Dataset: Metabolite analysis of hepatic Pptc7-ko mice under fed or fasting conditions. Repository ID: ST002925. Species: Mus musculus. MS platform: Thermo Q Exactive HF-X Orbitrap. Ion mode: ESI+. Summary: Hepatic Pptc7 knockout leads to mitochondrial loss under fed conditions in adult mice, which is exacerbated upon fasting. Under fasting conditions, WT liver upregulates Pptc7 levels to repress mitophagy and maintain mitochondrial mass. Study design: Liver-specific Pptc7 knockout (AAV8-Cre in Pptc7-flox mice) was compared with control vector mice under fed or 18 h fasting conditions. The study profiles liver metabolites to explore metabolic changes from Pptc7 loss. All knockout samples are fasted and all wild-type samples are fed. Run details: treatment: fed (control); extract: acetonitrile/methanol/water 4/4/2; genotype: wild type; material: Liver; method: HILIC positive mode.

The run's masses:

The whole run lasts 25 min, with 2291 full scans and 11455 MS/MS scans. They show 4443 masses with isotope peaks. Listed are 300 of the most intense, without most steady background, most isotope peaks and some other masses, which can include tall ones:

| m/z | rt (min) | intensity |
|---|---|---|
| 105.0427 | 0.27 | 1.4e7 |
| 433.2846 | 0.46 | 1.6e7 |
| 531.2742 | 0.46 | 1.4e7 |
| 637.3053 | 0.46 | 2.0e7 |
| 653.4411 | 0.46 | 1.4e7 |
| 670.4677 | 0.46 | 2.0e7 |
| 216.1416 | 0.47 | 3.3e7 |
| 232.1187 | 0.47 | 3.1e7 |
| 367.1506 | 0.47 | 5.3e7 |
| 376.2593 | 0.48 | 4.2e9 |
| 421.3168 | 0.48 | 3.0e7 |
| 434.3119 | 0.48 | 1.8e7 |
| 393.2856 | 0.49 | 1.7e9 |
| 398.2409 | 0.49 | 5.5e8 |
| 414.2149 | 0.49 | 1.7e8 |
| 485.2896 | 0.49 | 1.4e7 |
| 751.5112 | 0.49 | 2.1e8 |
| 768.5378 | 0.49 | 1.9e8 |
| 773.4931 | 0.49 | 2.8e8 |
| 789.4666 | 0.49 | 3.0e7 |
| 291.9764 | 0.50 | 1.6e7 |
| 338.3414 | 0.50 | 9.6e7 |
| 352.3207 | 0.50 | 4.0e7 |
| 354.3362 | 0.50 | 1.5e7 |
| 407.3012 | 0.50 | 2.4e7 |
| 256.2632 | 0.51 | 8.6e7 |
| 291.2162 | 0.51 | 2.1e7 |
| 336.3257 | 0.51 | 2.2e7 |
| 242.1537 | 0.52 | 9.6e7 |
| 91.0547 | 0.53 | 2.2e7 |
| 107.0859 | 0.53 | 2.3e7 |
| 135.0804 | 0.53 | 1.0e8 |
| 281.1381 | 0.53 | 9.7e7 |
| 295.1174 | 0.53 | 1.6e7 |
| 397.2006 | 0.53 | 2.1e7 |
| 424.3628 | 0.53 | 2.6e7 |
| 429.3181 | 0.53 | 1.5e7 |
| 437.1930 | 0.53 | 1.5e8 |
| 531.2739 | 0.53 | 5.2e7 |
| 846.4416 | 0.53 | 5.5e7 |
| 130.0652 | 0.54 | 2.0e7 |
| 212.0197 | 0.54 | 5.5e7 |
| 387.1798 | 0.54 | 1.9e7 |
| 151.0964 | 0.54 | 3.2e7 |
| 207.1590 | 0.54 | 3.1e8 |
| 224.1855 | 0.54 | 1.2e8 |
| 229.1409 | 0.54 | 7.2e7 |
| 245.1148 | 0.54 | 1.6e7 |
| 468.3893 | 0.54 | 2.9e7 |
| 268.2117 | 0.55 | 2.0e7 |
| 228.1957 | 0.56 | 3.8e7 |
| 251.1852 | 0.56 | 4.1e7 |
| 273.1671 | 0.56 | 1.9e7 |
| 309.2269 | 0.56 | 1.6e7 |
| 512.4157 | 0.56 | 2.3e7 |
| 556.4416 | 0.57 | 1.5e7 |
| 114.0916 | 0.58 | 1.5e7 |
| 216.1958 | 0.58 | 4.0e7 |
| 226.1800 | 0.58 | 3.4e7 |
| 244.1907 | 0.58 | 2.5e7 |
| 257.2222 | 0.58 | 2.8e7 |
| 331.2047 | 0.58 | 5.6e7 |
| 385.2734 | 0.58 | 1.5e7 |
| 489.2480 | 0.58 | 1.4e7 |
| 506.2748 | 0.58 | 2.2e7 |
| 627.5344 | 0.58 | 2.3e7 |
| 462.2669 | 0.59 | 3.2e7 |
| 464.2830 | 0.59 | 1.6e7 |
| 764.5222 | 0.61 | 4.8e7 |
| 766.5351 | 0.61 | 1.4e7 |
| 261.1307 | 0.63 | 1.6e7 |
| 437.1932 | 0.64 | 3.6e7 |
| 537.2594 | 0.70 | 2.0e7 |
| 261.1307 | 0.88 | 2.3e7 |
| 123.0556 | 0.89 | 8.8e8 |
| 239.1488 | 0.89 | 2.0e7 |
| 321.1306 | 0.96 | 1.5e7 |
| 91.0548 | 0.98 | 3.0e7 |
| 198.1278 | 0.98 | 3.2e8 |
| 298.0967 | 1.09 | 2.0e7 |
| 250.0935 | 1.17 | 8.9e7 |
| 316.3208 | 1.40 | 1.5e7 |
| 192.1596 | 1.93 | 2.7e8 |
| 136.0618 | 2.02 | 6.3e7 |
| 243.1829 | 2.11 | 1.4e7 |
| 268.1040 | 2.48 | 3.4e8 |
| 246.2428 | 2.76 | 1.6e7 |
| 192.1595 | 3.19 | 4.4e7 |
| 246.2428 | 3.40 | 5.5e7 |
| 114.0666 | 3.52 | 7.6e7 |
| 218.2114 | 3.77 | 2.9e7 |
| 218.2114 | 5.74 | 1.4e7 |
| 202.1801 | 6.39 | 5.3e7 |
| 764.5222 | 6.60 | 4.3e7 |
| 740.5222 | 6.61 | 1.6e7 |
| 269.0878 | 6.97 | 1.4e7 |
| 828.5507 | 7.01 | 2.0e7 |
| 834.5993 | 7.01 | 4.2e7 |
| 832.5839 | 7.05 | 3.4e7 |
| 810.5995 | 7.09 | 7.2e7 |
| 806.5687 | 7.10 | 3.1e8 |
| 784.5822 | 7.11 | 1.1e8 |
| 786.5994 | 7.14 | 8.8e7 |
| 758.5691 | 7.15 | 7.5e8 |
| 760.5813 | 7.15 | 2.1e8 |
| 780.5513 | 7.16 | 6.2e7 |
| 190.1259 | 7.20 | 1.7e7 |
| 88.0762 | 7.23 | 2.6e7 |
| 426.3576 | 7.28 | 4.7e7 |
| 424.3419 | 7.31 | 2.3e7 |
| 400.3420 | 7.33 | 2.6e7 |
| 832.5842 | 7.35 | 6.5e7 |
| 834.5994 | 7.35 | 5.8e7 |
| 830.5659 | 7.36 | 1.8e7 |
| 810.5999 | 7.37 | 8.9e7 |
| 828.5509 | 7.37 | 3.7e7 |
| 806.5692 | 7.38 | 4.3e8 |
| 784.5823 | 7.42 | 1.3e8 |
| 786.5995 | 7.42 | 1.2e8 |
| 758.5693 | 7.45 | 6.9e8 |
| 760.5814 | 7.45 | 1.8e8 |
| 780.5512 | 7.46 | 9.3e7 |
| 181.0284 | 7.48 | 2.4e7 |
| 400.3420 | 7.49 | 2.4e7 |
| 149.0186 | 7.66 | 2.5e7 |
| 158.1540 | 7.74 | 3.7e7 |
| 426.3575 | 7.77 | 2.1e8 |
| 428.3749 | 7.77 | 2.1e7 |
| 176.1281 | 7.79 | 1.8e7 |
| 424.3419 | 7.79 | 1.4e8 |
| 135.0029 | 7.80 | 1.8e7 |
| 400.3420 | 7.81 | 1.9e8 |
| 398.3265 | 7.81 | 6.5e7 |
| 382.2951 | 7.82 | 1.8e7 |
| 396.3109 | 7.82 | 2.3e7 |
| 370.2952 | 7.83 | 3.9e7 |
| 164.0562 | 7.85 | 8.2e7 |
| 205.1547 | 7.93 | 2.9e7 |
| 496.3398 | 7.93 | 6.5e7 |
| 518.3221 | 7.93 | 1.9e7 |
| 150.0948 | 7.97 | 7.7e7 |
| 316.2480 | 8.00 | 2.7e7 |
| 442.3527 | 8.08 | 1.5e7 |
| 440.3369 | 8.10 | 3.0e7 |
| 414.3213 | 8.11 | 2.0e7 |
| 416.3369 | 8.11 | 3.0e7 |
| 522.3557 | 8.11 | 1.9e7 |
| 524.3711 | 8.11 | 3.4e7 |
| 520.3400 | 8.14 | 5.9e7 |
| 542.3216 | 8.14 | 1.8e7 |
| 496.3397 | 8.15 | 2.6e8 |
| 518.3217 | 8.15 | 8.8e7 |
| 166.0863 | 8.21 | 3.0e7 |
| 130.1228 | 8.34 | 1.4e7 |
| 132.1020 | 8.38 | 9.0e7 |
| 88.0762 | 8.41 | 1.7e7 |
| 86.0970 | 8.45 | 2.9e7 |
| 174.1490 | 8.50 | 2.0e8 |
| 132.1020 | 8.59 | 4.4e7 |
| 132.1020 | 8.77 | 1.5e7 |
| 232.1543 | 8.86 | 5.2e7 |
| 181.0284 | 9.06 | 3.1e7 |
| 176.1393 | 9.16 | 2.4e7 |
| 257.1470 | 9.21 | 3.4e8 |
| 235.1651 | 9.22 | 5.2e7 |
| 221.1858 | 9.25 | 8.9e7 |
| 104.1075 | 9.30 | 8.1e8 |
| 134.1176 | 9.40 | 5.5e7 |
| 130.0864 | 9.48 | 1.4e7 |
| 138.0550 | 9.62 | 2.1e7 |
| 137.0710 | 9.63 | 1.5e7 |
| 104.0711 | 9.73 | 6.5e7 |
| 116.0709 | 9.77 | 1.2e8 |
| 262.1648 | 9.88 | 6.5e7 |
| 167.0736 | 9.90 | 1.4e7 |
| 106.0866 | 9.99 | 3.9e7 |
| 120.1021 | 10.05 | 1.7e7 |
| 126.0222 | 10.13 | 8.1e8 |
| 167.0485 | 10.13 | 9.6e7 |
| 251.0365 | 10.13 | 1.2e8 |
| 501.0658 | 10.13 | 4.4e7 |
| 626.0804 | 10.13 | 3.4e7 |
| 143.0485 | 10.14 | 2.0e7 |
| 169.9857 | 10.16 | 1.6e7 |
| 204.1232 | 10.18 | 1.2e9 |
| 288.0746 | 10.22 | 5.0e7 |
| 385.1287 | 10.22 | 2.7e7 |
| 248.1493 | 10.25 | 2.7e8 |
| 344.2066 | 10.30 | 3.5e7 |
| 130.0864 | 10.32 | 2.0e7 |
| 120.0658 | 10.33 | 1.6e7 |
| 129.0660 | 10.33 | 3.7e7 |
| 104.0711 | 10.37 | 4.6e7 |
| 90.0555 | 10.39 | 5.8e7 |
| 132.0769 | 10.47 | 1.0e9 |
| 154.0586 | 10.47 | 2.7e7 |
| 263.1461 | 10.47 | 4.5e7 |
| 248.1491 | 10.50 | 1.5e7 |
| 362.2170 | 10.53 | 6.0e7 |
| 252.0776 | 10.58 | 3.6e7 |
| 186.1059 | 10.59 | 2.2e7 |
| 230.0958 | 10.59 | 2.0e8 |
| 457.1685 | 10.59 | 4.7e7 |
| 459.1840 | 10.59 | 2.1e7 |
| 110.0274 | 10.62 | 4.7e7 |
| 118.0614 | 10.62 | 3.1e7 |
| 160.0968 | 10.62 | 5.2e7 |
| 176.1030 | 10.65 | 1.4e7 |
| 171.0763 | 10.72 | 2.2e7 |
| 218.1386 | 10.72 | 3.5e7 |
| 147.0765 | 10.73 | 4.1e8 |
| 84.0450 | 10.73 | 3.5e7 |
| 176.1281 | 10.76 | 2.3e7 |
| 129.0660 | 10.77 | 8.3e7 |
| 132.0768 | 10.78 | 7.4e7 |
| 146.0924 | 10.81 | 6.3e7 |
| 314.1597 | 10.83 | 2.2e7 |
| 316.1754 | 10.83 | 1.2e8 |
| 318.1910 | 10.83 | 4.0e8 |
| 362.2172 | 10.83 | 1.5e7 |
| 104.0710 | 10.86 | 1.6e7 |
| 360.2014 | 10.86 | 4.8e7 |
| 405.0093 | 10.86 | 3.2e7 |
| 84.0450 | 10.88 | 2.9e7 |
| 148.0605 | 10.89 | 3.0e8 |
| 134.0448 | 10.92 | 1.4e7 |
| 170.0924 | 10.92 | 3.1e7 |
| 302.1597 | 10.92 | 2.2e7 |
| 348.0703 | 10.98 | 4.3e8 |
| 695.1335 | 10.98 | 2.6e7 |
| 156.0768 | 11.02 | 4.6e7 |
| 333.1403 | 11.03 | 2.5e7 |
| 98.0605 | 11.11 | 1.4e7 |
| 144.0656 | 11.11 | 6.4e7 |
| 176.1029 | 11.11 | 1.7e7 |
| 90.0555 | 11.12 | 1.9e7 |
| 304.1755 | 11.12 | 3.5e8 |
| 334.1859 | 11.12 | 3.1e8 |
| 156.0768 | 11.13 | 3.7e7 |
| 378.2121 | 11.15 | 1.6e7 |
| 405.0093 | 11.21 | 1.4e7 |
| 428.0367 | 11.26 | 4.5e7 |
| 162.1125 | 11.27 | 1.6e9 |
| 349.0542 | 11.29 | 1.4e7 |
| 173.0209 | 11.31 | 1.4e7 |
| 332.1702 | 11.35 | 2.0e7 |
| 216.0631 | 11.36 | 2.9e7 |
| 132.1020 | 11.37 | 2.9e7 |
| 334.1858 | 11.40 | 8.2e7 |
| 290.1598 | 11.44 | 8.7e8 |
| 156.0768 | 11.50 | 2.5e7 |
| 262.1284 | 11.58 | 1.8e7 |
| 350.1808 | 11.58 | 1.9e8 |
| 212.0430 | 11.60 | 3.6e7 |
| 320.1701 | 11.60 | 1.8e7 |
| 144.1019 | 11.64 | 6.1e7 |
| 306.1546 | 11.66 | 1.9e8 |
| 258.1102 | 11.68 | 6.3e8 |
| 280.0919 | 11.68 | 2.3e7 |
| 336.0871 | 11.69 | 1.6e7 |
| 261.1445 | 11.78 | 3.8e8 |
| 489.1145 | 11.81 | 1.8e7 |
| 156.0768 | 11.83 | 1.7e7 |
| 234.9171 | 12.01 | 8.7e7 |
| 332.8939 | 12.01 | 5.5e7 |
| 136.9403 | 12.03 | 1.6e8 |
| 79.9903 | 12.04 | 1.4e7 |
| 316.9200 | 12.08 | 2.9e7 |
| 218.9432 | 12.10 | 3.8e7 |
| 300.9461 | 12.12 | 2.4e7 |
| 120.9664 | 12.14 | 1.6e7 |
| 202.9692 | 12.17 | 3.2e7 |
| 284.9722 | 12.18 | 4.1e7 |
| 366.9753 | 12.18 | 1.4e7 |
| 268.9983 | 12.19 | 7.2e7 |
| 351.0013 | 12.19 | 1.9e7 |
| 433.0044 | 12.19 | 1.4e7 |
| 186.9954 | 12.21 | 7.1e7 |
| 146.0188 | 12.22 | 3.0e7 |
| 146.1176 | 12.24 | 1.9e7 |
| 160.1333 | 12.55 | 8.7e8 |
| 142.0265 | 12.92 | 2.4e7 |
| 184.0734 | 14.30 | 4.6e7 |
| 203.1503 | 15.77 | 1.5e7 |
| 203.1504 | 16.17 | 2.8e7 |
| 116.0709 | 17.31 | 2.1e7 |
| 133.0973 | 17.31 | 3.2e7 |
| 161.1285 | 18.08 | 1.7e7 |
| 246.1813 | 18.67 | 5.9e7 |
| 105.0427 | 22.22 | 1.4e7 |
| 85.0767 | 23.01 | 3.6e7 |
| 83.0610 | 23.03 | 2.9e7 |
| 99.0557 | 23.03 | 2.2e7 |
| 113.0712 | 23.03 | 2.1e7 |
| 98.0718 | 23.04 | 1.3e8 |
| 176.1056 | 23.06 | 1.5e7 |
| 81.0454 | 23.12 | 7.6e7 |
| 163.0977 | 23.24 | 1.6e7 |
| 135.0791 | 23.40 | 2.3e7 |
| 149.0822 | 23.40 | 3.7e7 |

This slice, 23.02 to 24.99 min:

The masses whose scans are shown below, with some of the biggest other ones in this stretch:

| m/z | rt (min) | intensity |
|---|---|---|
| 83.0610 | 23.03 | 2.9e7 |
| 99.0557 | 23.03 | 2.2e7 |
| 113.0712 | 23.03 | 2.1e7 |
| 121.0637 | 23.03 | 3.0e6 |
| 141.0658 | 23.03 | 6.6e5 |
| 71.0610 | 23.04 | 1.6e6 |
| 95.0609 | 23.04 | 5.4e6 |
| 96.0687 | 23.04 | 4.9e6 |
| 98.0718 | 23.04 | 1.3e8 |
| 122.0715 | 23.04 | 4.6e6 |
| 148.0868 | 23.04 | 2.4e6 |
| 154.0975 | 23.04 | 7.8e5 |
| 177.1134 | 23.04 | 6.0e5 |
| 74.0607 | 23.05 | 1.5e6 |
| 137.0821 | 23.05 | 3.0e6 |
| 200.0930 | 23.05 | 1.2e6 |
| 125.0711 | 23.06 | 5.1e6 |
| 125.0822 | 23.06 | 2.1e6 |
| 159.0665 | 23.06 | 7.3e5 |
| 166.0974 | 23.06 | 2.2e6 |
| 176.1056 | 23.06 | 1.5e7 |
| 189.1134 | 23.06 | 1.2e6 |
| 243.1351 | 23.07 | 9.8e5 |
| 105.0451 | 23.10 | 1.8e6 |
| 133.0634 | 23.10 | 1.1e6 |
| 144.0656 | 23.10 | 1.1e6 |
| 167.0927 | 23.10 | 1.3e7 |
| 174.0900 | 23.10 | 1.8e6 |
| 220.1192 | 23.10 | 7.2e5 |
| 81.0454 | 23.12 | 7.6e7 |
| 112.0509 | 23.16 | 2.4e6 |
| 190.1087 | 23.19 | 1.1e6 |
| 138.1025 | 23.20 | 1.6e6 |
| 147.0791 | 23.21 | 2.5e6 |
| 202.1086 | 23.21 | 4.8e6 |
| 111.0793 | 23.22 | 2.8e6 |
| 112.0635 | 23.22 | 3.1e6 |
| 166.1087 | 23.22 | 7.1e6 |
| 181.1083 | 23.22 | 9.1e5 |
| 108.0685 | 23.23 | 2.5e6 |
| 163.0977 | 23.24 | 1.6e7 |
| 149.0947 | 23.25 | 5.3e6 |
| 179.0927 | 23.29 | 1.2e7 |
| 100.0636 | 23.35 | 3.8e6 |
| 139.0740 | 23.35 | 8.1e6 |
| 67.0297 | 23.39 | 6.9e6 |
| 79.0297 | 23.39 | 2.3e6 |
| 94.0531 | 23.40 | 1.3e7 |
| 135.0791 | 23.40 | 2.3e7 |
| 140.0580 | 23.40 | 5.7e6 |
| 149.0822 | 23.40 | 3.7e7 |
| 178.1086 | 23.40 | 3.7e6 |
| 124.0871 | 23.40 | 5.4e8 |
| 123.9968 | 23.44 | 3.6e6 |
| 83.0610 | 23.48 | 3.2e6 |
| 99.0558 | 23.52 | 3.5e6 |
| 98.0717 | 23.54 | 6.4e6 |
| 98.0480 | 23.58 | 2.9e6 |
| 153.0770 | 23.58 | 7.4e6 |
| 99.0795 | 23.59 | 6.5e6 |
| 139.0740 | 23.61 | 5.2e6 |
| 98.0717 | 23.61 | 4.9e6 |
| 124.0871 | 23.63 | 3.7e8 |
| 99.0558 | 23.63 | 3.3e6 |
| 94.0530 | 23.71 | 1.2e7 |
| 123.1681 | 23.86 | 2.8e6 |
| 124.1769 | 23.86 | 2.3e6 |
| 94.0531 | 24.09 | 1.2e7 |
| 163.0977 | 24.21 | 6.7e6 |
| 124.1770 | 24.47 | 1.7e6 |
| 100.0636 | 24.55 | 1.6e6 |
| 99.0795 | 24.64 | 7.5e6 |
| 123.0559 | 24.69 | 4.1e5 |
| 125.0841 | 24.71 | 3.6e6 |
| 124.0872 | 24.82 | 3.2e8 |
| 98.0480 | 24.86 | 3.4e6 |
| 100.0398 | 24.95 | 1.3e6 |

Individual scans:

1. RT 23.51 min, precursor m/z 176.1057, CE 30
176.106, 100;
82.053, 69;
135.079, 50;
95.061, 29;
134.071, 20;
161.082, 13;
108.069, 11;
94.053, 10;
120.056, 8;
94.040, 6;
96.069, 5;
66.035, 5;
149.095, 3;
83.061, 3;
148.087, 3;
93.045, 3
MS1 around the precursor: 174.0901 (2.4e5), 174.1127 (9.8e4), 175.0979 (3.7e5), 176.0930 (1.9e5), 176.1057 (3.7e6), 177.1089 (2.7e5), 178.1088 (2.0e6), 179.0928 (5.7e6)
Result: Low-mass fragments fit 161.082 C8H9N4+, 134.071 C7H8N3+, 120.056 C6H6N3+.

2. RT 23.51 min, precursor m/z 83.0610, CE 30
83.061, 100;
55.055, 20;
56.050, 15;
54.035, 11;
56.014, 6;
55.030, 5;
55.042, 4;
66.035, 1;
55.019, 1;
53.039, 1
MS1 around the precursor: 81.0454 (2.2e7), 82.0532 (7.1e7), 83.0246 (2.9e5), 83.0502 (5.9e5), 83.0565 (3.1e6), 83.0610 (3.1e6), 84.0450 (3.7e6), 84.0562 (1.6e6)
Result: Tentative composition C4H7N2+. The spectrum may be mixed.
Fragment ions: 54.035: C3H4N+ (CH3N lost); 55.030: C2H3N2+ (C2H4 lost); 56.050: C3H6N+ (HCN lost); 66.035: C4H4N+ (NH3 lost); 83.061: precursor
Chance of each structure for C4H6N2 [M+H]+: Fomepizole, Cc1cn[nH]c1 (31%); propanimidoyl cyanide, CCC(=N)C#N (7%); 4-methylimidazole, Cc1cnc[nH]1 (6%); 2-Methylimidazole, Cc1ncc[nH]1 (5%); something else (51%)

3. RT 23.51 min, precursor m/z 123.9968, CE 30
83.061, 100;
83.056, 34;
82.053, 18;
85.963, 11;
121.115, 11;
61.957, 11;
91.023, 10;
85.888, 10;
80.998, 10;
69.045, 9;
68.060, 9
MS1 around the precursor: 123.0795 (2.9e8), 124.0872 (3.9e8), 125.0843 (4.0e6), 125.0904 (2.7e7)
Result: No annotation. The spectrum may be mixed.

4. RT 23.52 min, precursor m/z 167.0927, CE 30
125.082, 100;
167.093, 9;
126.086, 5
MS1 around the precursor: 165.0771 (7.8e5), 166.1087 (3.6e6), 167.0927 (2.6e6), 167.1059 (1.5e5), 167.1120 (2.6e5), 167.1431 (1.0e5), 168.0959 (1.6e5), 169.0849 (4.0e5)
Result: Likely formula C7H10N4O ([M+H]+, ion C7H11N4O+).
Fragment ions: 125.082: C5H9N4+ (C2H2O lost); 167.093: precursor
Chance of each structure for C7H10N4O [M+H]+: CC(=O)Nc1nc(C)nc(C)n1 (in silico) (9%); CC(=O)Nc1nnc(C)c(C)n1 (in silico) (7%); something else (84%)

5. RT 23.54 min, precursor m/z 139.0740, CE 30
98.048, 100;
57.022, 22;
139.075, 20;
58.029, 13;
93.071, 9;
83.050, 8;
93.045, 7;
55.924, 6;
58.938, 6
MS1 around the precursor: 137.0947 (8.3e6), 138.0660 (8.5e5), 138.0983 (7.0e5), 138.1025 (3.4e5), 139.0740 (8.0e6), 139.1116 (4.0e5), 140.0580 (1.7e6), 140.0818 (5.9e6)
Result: Low-mass fragments fit 93.045 C5H5N2+, 83.050 C5H7O+.

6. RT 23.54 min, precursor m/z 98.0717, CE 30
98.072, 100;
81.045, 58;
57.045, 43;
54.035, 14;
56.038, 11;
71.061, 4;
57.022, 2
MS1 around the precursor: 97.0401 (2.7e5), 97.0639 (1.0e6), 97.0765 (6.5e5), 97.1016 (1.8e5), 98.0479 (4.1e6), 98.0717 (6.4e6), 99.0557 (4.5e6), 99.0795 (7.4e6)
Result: Precursor loses NH3 to 81.045. Low-mass fragments fit 81.045 C4H5N2+.

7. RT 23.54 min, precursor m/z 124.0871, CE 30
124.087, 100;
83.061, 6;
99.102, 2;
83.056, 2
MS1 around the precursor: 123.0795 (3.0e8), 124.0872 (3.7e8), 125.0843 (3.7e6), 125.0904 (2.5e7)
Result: Composition C6H10N3+; not identified further. This scan alone may not settle the call.
Fragment ions: 83.061: C4H7N2+ (C2H3N lost); 124.087: precursor

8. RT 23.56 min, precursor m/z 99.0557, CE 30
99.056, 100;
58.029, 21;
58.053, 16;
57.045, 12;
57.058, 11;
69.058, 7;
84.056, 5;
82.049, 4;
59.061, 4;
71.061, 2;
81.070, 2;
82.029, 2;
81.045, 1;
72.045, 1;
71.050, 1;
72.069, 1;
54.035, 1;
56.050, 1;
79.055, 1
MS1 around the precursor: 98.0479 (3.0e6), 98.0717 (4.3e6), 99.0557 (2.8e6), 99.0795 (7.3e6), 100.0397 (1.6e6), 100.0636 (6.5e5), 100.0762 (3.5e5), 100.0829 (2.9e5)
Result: Precursor loses C2H2O to 57.045. Low-mass fragments fit 82.029 C4H4NO+, 81.045 C4H5N2+, 71.050 C4H7O+. The spectrum may be mixed.

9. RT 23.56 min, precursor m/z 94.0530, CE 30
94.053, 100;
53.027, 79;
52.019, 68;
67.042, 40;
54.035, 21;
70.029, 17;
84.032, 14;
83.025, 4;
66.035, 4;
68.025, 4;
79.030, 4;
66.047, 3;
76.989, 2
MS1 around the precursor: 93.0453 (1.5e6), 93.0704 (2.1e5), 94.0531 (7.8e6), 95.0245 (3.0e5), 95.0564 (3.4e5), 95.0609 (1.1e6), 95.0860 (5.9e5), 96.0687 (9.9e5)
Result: Precursor loses HCN to 67.042.

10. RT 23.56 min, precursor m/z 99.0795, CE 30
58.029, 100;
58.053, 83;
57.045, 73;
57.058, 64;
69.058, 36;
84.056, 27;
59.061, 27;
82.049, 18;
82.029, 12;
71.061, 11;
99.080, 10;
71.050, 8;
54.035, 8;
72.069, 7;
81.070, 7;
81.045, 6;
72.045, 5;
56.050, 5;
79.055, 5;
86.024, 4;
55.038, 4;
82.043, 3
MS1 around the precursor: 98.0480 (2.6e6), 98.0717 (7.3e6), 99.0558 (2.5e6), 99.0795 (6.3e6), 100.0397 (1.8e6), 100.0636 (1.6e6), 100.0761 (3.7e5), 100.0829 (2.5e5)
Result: Low-mass fragments fit 84.056 C3H6N3+, 81.070 C6H9+.

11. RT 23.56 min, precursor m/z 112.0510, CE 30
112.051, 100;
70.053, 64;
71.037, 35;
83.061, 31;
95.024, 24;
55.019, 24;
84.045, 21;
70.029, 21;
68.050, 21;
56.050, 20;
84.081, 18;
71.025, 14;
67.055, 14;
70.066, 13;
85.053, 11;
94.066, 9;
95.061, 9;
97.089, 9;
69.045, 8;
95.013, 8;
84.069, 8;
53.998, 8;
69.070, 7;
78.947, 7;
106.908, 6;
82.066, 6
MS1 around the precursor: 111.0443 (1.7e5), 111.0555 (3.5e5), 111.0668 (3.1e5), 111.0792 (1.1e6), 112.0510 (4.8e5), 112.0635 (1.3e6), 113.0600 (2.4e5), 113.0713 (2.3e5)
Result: Likely formula C4H5N3O ([M+H]+, ion C4H6N3O+). The spectrum may be mixed.
Fragment ions: 53.998: C2NO+ (C2H6N2 lost); 55.019: C3H3O+ (CH3N3 lost); 56.050: C3H6N+ (CN2O lost); 69.045: C3H5N2+ (HNCO lost); 70.029: C3H4NO+ (CH2N2 lost); 71.025: C2H3N2O+ (C2H3N lost); 95.024: C4H3N2O+ (NH3 lost); 112.051: precursor
Chance of each structure for C4H5N3O [M+H]+: Cytosine, N=c1ccnc(O)[nH]1 (11%); Isocytosine, Nc1nc(=O)cc[nH]1 (5%); something else (84%)

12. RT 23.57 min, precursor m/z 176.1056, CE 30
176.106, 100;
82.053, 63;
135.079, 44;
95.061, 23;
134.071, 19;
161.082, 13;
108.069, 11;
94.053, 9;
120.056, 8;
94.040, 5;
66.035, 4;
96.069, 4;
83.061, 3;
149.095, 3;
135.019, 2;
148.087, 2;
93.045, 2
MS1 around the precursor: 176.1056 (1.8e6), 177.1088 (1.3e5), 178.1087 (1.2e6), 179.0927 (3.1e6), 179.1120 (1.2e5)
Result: Low-mass fragments fit 161.082 C8H9N4+, 134.071 C7H8N3+, 120.056 C6H6N3+.

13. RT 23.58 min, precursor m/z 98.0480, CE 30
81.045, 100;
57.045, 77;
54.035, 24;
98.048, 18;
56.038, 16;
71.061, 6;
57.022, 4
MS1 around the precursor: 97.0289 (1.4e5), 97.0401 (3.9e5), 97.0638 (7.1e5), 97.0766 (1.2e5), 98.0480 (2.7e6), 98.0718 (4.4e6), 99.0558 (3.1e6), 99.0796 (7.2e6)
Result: Low-mass fragments fit 81.045 C4H5N2+. The spectrum may be mixed.

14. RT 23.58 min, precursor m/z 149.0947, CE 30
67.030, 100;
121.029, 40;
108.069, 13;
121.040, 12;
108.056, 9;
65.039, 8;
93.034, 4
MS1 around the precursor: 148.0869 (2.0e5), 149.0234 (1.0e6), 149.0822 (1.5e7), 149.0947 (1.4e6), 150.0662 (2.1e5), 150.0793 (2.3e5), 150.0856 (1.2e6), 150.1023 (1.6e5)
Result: Low-mass fragments fit 108.056 C5H6N3+. The spectrum may be mixed.

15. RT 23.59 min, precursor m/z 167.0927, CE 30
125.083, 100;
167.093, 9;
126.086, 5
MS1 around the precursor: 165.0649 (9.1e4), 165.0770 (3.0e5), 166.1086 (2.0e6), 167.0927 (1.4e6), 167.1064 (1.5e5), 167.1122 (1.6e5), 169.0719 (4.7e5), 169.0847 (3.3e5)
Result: Likely formula C7H10N4O ([M+H]+, ion C7H11N4O+). Likely class: Organonitrogen compounds.
Fragment ions: 125.083: C5H9N4+ (C2H2O lost); 167.093: precursor
Chance of each structure for C7H10N4O [M+H]+: CC(=O)Nc1nc(C)nc(C)n1 (in silico) (9%); CC(=O)Nc1nnc(C)c(C)n1 (in silico) (7%); something else (84%)

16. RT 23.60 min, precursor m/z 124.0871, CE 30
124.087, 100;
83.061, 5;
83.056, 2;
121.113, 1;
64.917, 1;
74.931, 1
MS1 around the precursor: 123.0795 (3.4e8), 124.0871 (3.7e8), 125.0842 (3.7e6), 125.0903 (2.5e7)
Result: Composition C6H10N3+; not identified further. This scan alone may not settle the call.

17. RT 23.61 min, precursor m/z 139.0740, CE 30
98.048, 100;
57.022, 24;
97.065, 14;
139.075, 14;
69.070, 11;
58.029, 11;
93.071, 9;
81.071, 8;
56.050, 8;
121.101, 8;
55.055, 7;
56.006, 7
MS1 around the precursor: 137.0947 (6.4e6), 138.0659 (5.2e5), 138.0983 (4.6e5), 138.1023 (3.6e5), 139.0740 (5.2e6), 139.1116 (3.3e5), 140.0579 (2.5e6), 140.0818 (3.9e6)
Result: Low-mass fragments fit 97.065 C6H9O+, 69.070 C5H9+.

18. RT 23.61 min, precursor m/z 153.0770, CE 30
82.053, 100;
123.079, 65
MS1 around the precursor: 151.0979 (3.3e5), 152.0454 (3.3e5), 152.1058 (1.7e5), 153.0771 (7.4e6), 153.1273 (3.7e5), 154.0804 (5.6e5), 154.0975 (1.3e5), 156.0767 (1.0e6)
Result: Likely formula C6H8N4O ([M+H]+, ion C6H9N4O+).
Chance of each structure for C6H8N4O [M+H]+: 2-methyl-5-(nitrosomethyl)pyrimidin-4-amine, Cc1ncc(CN=O)c(N)n1 (8%); N-(2,6-dimethylpyrimidin-4-yl)nitrous amide, Cc1cc(NN=O)nc(C)n1 (4%); something else (88%)

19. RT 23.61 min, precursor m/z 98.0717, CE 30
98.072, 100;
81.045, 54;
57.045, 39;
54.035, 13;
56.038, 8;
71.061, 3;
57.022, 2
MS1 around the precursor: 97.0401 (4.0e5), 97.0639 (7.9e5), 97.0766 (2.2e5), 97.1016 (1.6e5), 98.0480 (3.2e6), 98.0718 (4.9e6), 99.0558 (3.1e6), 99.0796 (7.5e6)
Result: Precursor loses NH3 to 81.045. Low-mass fragments fit 81.045 C4H5N2+.

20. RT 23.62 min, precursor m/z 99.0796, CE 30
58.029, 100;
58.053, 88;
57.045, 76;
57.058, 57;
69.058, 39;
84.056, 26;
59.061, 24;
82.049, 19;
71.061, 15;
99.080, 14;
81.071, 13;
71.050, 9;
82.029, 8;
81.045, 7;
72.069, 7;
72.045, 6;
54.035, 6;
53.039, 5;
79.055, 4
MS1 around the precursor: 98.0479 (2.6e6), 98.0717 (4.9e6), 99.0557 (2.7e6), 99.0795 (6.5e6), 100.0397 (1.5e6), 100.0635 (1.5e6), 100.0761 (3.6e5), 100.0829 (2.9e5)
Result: Low-mass fragments fit 84.056 C3H6N3+, 71.061 C3H7N2+, 71.050 C4H7O+.

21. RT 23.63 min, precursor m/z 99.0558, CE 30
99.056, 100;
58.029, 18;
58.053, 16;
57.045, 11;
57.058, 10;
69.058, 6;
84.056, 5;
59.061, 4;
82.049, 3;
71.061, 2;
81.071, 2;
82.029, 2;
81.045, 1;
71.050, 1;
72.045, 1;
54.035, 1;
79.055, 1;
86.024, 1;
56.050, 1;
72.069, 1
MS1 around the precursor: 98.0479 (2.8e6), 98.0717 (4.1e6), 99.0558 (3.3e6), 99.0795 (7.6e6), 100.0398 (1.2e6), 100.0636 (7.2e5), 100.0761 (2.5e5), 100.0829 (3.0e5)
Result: Precursor loses C2H2O to 57.045. Low-mass fragments fit 82.029 C4H4NO+, 81.045 C4H5N2+. The spectrum may be mixed.

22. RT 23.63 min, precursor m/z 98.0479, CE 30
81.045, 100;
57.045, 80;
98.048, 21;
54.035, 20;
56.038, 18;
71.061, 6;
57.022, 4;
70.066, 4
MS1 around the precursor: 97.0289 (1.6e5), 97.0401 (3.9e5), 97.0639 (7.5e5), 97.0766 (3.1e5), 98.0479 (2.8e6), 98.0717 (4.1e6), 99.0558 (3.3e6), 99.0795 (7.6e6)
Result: Low-mass fragments fit 81.045 C4H5N2+. The spectrum may be mixed.

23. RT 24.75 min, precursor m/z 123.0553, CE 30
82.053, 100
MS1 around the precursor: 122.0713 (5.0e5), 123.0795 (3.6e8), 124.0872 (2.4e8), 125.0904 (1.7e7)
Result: Likely formula C6H6N2O ([M+H]+, ion C6H7N2O+). This scan alone may not settle the call. The spectrum may be mixed.
Chance of each structure for C6H6N2O [M+H]+: 1H-1,4-diazocin-8-one, O=C1C=CC=NC=CN1 (5%); 3-(1H-imidazol-2-yl)prop-1-en-1-one, O=C=CCc1ncc[nH]1 (4%); 8aH-[1,3]oxazolo[3,2-c]pyrimidine, C1=CC2OC=CN2C=N1 (4%); something else (87%)

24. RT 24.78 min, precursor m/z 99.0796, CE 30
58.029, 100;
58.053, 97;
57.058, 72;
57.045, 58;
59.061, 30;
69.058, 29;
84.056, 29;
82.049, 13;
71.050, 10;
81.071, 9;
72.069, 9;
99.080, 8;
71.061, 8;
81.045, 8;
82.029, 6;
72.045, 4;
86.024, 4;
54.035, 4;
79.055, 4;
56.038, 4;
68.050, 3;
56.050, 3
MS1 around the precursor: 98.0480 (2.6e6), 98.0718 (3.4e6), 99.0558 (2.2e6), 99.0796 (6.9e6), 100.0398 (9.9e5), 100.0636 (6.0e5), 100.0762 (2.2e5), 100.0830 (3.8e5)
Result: Low-mass fragments fit 84.056 C3H6N3+, 81.071 C6H9+.

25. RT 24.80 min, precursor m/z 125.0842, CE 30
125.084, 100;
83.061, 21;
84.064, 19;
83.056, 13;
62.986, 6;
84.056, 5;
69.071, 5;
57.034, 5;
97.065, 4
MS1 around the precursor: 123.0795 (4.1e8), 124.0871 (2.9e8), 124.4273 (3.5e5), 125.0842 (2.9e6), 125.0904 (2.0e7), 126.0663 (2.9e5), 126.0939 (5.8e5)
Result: Low-mass fragments fit 97.065 C6H9O+, 84.056 C3H6N3+, 83.061 C4H7N2+, 69.071 C5H9+. The spectrum may be mixed.

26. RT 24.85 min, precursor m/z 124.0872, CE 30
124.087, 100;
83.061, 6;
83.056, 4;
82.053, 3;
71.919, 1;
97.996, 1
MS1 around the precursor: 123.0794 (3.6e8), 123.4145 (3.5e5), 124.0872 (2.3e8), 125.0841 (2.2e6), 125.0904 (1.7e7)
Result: Tentative composition C6H10N3+.
Fragment ions: 83.061: C4H7N2+ (C2H3N lost); 124.087: precursor
Chance of each structure for C6H9N3 [M+H]+: 3,3'-Iminobispropanenitrile, N#CCCNCCC#N (27%); something else (73%)

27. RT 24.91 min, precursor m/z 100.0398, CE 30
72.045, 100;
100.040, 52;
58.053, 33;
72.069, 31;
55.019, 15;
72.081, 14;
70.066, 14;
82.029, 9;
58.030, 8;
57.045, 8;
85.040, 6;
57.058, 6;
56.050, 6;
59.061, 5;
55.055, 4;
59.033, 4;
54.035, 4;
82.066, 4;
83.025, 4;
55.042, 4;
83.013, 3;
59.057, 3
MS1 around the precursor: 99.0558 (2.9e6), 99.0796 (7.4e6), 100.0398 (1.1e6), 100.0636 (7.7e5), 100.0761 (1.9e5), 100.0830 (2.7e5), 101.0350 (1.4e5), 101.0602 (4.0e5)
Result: Precursor loses CO to 72.045. The spectrum may be mixed.

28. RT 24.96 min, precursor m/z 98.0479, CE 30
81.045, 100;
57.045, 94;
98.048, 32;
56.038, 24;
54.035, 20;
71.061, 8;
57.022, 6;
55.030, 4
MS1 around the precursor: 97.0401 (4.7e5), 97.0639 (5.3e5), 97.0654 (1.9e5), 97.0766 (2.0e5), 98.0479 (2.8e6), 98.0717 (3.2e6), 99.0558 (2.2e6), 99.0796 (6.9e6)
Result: Low-mass fragments fit 81.045 C4H5N2+. The spectrum may be mixed.

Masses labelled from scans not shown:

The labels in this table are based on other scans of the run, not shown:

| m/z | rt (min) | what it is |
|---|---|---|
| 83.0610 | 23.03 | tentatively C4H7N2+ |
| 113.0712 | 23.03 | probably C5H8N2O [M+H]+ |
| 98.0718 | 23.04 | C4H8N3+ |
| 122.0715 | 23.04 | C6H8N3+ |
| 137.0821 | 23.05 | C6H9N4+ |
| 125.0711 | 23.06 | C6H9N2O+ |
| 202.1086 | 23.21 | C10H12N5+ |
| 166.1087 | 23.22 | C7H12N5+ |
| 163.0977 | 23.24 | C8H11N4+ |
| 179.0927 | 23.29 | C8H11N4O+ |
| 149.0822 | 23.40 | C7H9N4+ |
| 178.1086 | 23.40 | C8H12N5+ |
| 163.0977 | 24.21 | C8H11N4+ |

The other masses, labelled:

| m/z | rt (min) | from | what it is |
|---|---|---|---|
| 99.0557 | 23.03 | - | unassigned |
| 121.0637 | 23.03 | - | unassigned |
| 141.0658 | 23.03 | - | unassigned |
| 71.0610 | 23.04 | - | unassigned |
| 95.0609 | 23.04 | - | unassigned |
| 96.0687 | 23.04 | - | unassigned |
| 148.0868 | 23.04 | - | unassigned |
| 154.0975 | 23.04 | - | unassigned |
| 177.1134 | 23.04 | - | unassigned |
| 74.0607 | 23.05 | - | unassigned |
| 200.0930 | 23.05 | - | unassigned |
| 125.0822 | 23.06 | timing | probably an in-source fragment of the molecule that gives 167.0927 (C7H10N4O) |
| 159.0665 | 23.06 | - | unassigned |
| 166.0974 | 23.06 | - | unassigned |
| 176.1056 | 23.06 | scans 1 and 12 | unassigned |
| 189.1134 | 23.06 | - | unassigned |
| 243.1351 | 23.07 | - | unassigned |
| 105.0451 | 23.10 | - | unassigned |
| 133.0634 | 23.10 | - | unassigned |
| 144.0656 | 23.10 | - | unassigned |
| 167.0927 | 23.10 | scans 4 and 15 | probably C7H10N4O [M+H]+ |
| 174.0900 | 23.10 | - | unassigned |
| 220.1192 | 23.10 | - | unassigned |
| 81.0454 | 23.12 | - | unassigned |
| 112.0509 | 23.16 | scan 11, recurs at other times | probably C4H5N3O [M+H]+ (the spectrum may be mixed) (perhaps background, or a peak's tail) |
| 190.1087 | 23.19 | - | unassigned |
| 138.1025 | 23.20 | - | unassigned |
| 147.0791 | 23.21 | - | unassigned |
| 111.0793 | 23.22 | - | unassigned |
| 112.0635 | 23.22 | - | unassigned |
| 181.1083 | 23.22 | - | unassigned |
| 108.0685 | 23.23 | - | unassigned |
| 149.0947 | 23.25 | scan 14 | unassigned |
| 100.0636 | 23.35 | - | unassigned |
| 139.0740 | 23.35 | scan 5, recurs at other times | unassigned (perhaps background, or a peak's tail) |
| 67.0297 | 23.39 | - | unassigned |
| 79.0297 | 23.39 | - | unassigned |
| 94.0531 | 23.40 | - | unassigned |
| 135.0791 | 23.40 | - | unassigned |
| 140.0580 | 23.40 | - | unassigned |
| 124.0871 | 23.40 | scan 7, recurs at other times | probably C6H10N3+ (perhaps background, or a peak's tail) |
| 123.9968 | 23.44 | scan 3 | unassigned |
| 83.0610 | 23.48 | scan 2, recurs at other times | tentatively C4H7N2+ (the spectrum may be mixed) (perhaps background, or a peak's tail) |
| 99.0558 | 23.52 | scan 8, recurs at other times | unassigned (perhaps background, or a peak's tail) |
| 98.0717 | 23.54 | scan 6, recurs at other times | unassigned (perhaps background, or a peak's tail) |
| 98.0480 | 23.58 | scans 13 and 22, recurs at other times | unassigned (perhaps background, or a peak's tail) |
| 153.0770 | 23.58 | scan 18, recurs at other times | probably C6H8N4O [M+H]+ (perhaps background, or a peak's tail) |
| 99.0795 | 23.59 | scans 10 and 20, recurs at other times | unassigned (perhaps background, or a peak's tail) |
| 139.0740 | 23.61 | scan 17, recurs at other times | unassigned (perhaps background, or a peak's tail) |
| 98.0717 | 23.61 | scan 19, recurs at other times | unassigned (perhaps background, or a peak's tail) |
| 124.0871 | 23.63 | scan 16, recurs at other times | probably C6H10N3+ (perhaps background, or a peak's tail) |
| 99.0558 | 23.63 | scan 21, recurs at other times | unassigned (perhaps background, or a peak's tail) |
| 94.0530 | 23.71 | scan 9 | unassigned |
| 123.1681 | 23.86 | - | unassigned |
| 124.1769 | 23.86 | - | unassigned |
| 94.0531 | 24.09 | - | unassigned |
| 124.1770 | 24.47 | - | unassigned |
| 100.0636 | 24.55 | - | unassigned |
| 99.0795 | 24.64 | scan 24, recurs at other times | unassigned (perhaps background, or a peak's tail) |
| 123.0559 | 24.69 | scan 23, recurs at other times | probably C6H6N2O [M+H]+ (the spectrum may be mixed) (perhaps background, or a peak's tail) |
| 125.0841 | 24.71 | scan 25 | unassigned |
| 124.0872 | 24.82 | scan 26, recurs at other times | tentatively C6H10N3+ (perhaps background, or a peak's tail) |
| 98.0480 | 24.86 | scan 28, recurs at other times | unassigned (perhaps background, or a peak's tail) |
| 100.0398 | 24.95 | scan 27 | unassigned |

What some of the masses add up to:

- At 23.10 min, 2 masses probably come from one molecule, C7H10N4O: 167.0927 [M+H]+ and 125.0822 fragment.